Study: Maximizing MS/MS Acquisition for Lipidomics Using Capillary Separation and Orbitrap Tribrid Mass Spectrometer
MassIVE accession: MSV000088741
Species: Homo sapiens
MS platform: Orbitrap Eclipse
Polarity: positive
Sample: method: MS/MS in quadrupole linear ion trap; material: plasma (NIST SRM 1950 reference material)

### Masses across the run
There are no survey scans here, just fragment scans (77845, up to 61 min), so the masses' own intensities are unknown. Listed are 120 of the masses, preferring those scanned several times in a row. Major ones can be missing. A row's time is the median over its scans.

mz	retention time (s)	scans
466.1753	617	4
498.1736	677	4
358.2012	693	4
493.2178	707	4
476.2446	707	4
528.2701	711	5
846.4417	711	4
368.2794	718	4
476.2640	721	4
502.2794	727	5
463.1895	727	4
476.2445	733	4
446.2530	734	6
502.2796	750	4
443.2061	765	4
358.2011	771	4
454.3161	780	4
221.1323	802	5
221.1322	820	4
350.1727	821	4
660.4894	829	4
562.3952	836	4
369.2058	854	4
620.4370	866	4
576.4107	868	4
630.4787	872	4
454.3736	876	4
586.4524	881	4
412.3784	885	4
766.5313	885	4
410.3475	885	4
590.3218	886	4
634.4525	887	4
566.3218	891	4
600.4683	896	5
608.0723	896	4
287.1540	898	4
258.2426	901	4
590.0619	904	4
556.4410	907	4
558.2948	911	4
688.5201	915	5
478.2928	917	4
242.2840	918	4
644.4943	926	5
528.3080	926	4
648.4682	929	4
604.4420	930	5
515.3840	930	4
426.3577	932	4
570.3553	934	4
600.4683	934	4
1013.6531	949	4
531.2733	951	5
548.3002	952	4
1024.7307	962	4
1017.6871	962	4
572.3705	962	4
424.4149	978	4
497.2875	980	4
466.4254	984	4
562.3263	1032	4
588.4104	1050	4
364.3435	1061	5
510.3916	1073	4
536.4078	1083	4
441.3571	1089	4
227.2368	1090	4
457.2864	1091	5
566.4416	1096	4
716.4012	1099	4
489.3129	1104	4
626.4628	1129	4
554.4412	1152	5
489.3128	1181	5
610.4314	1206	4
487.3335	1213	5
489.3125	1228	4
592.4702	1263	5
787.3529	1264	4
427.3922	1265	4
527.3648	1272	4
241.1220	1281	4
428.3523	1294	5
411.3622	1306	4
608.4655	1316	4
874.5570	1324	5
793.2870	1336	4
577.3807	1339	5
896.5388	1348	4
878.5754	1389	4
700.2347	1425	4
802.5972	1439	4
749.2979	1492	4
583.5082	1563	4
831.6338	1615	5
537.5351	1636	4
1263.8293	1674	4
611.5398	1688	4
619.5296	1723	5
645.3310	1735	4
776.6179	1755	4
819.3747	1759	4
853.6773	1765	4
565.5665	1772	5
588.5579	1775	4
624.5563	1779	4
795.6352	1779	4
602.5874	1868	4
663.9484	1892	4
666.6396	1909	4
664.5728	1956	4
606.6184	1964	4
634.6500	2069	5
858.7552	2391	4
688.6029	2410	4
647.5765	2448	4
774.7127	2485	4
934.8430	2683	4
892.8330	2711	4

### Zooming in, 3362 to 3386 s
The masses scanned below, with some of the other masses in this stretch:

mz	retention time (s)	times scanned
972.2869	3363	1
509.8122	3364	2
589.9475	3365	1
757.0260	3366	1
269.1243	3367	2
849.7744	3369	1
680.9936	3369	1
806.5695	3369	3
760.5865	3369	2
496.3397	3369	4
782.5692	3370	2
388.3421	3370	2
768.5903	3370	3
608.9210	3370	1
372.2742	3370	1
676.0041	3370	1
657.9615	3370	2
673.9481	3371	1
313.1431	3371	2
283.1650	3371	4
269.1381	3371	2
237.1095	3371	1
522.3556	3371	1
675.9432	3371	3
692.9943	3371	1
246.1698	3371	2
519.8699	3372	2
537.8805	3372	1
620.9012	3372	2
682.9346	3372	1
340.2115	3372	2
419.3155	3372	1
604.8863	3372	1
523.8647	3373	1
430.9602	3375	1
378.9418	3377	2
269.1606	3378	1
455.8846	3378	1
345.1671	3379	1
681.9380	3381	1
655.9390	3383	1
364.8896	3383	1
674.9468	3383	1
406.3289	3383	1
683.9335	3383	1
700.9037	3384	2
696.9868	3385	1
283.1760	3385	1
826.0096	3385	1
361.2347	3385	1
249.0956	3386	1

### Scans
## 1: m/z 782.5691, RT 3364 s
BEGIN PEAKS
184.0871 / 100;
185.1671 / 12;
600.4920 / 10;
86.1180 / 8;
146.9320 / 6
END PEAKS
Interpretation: Likely the lipid PC 34:1 (C42H82NO8P, [M+Na]+). Another ion of the same compound would help confirm this. (p = 0.71).
Fragment ions: m/z 184.0871 C13H12O+•

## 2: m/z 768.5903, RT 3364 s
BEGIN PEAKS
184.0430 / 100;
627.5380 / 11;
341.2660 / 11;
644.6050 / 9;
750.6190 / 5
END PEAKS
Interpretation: Tentative composition C44H83NO7P+. (p = 0.57)

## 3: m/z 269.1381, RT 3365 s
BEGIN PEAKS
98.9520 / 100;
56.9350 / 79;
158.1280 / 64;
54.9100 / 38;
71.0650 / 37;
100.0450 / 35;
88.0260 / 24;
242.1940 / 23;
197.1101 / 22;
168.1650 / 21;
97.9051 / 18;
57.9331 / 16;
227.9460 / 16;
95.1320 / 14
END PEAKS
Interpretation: No confident match or formula.

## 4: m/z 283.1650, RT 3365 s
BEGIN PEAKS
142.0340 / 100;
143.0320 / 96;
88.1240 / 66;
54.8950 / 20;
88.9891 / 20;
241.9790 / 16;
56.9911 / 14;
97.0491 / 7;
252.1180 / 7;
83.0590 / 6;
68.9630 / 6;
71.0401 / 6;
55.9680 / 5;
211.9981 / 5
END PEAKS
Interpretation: Tentative composition C14H23N2O4+. A better scan would help confirm this. Some main peaks are unassigned, so the spectrum may be mixed.

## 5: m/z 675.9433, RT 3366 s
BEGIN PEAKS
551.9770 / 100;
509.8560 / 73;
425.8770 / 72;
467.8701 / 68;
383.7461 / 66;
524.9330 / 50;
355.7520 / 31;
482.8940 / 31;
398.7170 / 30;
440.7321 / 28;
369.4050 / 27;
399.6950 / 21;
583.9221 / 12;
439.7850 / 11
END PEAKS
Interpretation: Likely inorganic or metal-containing ion. (p = 0.65)

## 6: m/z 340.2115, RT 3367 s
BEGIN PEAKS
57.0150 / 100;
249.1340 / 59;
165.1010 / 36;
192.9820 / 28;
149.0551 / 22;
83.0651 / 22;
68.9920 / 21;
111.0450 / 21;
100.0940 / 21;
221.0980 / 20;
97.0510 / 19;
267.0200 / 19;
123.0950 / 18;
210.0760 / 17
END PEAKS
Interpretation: Tentative composition C18H30NO5+. A better scan would help confirm this.

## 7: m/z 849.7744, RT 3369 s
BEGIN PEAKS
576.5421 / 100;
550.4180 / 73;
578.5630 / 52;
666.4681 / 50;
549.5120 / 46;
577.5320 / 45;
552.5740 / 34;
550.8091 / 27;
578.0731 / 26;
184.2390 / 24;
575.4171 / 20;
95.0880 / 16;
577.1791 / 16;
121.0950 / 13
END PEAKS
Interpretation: Tentative composition C53H102NO6+. The selected precursor is its M+1 isotope peak.

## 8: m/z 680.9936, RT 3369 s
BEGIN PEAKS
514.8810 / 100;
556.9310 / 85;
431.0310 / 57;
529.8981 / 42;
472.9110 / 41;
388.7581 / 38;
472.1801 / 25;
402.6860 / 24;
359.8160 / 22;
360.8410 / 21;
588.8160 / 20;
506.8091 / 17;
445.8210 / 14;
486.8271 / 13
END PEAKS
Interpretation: Likely inorganic or metal-containing ion. (p = 0.65)

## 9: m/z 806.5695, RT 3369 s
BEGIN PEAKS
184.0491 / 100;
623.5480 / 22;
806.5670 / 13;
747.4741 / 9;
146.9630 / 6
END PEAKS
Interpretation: Tentative composition C46H81NO8P+. A better scan would help confirm this. (p = 0.70)

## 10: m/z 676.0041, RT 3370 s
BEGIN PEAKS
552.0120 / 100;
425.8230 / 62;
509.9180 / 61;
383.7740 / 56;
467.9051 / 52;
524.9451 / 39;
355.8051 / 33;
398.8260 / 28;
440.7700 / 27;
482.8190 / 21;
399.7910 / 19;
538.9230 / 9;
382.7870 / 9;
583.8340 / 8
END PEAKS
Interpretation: Tentative composition C23H24BrKN7O6S2+. (p = 0.54).
Fragment ions: m/z 538.9230 C20H13BrKN4O3S2+

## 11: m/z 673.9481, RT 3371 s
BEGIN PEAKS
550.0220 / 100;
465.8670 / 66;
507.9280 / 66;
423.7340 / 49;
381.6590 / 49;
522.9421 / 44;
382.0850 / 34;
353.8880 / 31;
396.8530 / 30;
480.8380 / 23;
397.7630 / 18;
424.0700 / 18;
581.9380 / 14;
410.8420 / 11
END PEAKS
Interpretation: Likely inorganic or metal-containing ion. (p = 0.65)

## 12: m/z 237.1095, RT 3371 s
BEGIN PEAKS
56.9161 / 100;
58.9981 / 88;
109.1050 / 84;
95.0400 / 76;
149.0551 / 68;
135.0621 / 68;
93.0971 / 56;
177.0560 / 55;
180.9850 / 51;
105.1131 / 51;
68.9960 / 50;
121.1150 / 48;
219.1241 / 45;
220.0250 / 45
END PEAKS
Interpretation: No annotation.

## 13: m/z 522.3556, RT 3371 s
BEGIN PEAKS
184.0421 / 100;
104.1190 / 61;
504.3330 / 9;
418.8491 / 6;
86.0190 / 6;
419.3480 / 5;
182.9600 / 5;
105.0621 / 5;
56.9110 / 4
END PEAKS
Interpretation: Tentative composition C26H53NO7P+. A better scan would help confirm this.

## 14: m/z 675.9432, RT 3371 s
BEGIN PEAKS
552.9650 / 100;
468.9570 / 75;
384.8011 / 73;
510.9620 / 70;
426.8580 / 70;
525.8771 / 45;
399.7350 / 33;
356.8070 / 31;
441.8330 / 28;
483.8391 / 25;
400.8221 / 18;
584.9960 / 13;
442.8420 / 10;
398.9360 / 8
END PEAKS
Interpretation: Likely inorganic or metal-containing ion. (p = 0.65)

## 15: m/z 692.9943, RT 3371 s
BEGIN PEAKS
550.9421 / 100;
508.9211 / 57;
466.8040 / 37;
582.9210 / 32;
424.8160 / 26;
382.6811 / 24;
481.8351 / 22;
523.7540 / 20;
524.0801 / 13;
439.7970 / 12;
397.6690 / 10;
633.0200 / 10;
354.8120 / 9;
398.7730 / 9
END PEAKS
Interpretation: Likely inorganic or metal-containing ion. (p = 0.65)

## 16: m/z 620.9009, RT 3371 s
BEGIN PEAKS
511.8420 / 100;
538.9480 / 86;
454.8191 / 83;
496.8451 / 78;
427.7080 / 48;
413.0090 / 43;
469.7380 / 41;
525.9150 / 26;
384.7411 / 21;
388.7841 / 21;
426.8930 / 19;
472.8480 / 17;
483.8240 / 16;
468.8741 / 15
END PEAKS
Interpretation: Likely inorganic or metal-containing ion. (p = 0.65)

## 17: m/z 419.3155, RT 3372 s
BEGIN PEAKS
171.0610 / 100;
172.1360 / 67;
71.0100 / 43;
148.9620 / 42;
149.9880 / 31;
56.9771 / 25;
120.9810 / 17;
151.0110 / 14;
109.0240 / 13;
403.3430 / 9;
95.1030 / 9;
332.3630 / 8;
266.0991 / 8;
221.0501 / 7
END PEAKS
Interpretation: Tentative composition C26H43O4+. A better scan would help confirm this. Some main peaks are unassigned, so the spectrum may be mixed.

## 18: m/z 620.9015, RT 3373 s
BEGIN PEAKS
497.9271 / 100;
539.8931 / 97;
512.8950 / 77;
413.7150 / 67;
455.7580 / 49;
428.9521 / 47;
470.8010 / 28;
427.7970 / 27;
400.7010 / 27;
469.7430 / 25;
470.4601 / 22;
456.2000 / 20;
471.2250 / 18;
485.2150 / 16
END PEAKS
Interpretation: Likely inorganic or metal-containing ion. (p = 0.65)

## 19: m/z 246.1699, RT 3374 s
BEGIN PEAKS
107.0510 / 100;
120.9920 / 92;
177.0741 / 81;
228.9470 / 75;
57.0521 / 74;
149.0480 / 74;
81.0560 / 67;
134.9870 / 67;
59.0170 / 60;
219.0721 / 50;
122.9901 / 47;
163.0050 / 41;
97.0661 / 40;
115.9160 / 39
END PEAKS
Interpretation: Tentative composition C12H24NO4+. Some main peaks are unassigned, so the spectrum may be mixed.

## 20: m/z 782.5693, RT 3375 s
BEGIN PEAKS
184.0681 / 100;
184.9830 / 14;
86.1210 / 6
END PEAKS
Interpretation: Tentative composition C44H81NO8P+. Some main peaks are unassigned, so the spectrum may be mixed.

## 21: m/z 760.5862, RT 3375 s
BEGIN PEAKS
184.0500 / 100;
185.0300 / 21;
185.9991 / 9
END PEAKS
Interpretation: The ion is C42H83NO8P+. A better scan would help confirm this.

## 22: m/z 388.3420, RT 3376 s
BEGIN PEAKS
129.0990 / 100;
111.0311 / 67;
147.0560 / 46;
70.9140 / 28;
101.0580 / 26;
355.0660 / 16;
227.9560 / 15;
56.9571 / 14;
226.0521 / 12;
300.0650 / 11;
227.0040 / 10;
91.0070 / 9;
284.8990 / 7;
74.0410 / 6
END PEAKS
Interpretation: Tentative composition C22H46NO4+. A better scan would help confirm this.

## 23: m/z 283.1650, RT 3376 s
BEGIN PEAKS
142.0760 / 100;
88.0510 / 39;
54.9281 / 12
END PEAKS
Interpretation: Tentative composition C14H23N2O4+. A better scan would help confirm this. Some main peaks are unassigned, so the spectrum may be mixed.

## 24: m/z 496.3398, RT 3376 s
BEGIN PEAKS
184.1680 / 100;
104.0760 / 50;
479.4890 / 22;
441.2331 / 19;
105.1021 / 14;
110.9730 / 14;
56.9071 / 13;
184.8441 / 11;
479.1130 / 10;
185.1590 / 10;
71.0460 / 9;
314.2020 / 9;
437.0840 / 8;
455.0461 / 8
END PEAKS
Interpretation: Tentative composition C24H51NO7P+.

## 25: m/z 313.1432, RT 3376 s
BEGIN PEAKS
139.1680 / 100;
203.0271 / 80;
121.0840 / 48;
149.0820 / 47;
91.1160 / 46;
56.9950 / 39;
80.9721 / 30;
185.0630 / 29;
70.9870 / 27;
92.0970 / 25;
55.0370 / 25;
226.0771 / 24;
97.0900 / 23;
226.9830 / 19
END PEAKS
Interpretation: Unknown.

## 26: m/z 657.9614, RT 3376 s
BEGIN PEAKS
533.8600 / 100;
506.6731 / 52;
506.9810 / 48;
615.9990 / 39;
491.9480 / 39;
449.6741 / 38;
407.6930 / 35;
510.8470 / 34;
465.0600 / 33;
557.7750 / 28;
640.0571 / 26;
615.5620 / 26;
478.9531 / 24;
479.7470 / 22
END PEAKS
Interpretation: Likely inorganic or metal-containing ion. (p = 0.65)

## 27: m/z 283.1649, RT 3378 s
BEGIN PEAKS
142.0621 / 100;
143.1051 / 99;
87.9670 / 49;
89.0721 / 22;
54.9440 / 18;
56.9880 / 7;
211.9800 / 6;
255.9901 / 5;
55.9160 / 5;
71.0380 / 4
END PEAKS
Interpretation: Tentative composition C14H23N2O4+. A better scan would help confirm this. Some main peaks are unassigned, so the spectrum may be mixed.

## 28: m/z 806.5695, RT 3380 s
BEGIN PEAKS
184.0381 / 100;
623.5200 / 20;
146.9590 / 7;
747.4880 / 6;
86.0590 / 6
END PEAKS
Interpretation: Tentative composition C46H81NO8P+. (p = 0.74).
Fragment ions: m/z 184.0381 C11H6NO2+; m/z 86.0590 C4H8NO+

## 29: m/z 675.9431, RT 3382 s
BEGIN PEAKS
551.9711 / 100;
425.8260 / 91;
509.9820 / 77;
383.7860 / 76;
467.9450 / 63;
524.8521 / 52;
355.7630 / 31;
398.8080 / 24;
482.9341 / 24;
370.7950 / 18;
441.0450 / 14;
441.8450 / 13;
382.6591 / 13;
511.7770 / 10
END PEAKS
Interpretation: Likely inorganic or metal-containing ion. (p = 0.65)

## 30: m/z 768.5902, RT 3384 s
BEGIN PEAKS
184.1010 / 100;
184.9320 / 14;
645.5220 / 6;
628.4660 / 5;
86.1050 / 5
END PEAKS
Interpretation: Likely the lipid PC 36:2 (C44H84NO8P, [M+H-H2O]+). (p = 0.74).
Fragment ions: m/z 628.4660 C35H67NO6P+

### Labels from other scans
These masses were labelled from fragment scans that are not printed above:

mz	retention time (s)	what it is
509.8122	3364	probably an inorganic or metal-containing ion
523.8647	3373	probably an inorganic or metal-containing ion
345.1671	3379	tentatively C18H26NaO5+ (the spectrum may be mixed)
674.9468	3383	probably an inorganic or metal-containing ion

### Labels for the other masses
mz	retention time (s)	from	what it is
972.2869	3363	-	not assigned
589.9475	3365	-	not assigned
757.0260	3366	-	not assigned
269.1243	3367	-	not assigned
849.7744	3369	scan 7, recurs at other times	perhaps an isotope peak of C53H102NO6+ (perhaps background, or a peak's tail)
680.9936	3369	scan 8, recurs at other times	probably an inorganic or metal-containing ion (perhaps background, or a peak's tail)
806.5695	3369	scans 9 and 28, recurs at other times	tentatively C46H81NO8P+ (perhaps background, or a peak's tail)
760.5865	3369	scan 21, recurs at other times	probably C42H83NO8P+ (perhaps background, or a peak's tail)
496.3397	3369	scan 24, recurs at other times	tentatively C24H51NO7P+ (perhaps background, or a peak's tail)
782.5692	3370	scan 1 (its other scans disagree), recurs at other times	likely PC 34:1, C42H82NO8P [M+Na]+ (perhaps background, or a peak's tail)
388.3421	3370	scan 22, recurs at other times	tentatively C22H46NO4+ (perhaps background, or a peak's tail)
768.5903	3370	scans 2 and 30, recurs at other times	likely PC 36:2, C44H84NO8P [M+H-H2O]+ (perhaps background, or a peak's tail)
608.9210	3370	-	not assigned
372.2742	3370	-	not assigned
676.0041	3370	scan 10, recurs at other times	tentatively C23H24BrKN7O6S2+ (perhaps background, or a peak's tail)
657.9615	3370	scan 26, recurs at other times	probably an inorganic or metal-containing ion (perhaps background, or a peak's tail)
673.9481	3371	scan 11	probably an inorganic or metal-containing ion
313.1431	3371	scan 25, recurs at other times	not assigned (perhaps background, or a peak's tail)
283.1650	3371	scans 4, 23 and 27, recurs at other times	tentatively C14H23N2O4+ (the spectrum may be mixed) (perhaps background, or a peak's tail)
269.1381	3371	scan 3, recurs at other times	not assigned (perhaps background, or a peak's tail)
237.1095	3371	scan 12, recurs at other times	not assigned (perhaps background, or a peak's tail)
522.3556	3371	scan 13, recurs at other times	tentatively C26H53NO7P+ (perhaps background, or a peak's tail)
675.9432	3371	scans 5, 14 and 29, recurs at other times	probably an inorganic or metal-containing ion (perhaps background, or a peak's tail)
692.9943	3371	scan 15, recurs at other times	probably an inorganic or metal-containing ion (perhaps background, or a peak's tail)
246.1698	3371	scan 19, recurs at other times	tentatively C12H24NO4+ (the spectrum may be mixed) (perhaps background, or a peak's tail)
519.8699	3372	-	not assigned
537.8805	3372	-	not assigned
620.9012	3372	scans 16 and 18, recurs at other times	probably an inorganic or metal-containing ion (perhaps background, or a peak's tail)
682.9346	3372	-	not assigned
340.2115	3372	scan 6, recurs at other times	tentatively C18H30NO5+ (perhaps background, or a peak's tail)
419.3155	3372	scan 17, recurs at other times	tentatively C26H43O4+ (the spectrum may be mixed) (perhaps background, or a peak's tail)
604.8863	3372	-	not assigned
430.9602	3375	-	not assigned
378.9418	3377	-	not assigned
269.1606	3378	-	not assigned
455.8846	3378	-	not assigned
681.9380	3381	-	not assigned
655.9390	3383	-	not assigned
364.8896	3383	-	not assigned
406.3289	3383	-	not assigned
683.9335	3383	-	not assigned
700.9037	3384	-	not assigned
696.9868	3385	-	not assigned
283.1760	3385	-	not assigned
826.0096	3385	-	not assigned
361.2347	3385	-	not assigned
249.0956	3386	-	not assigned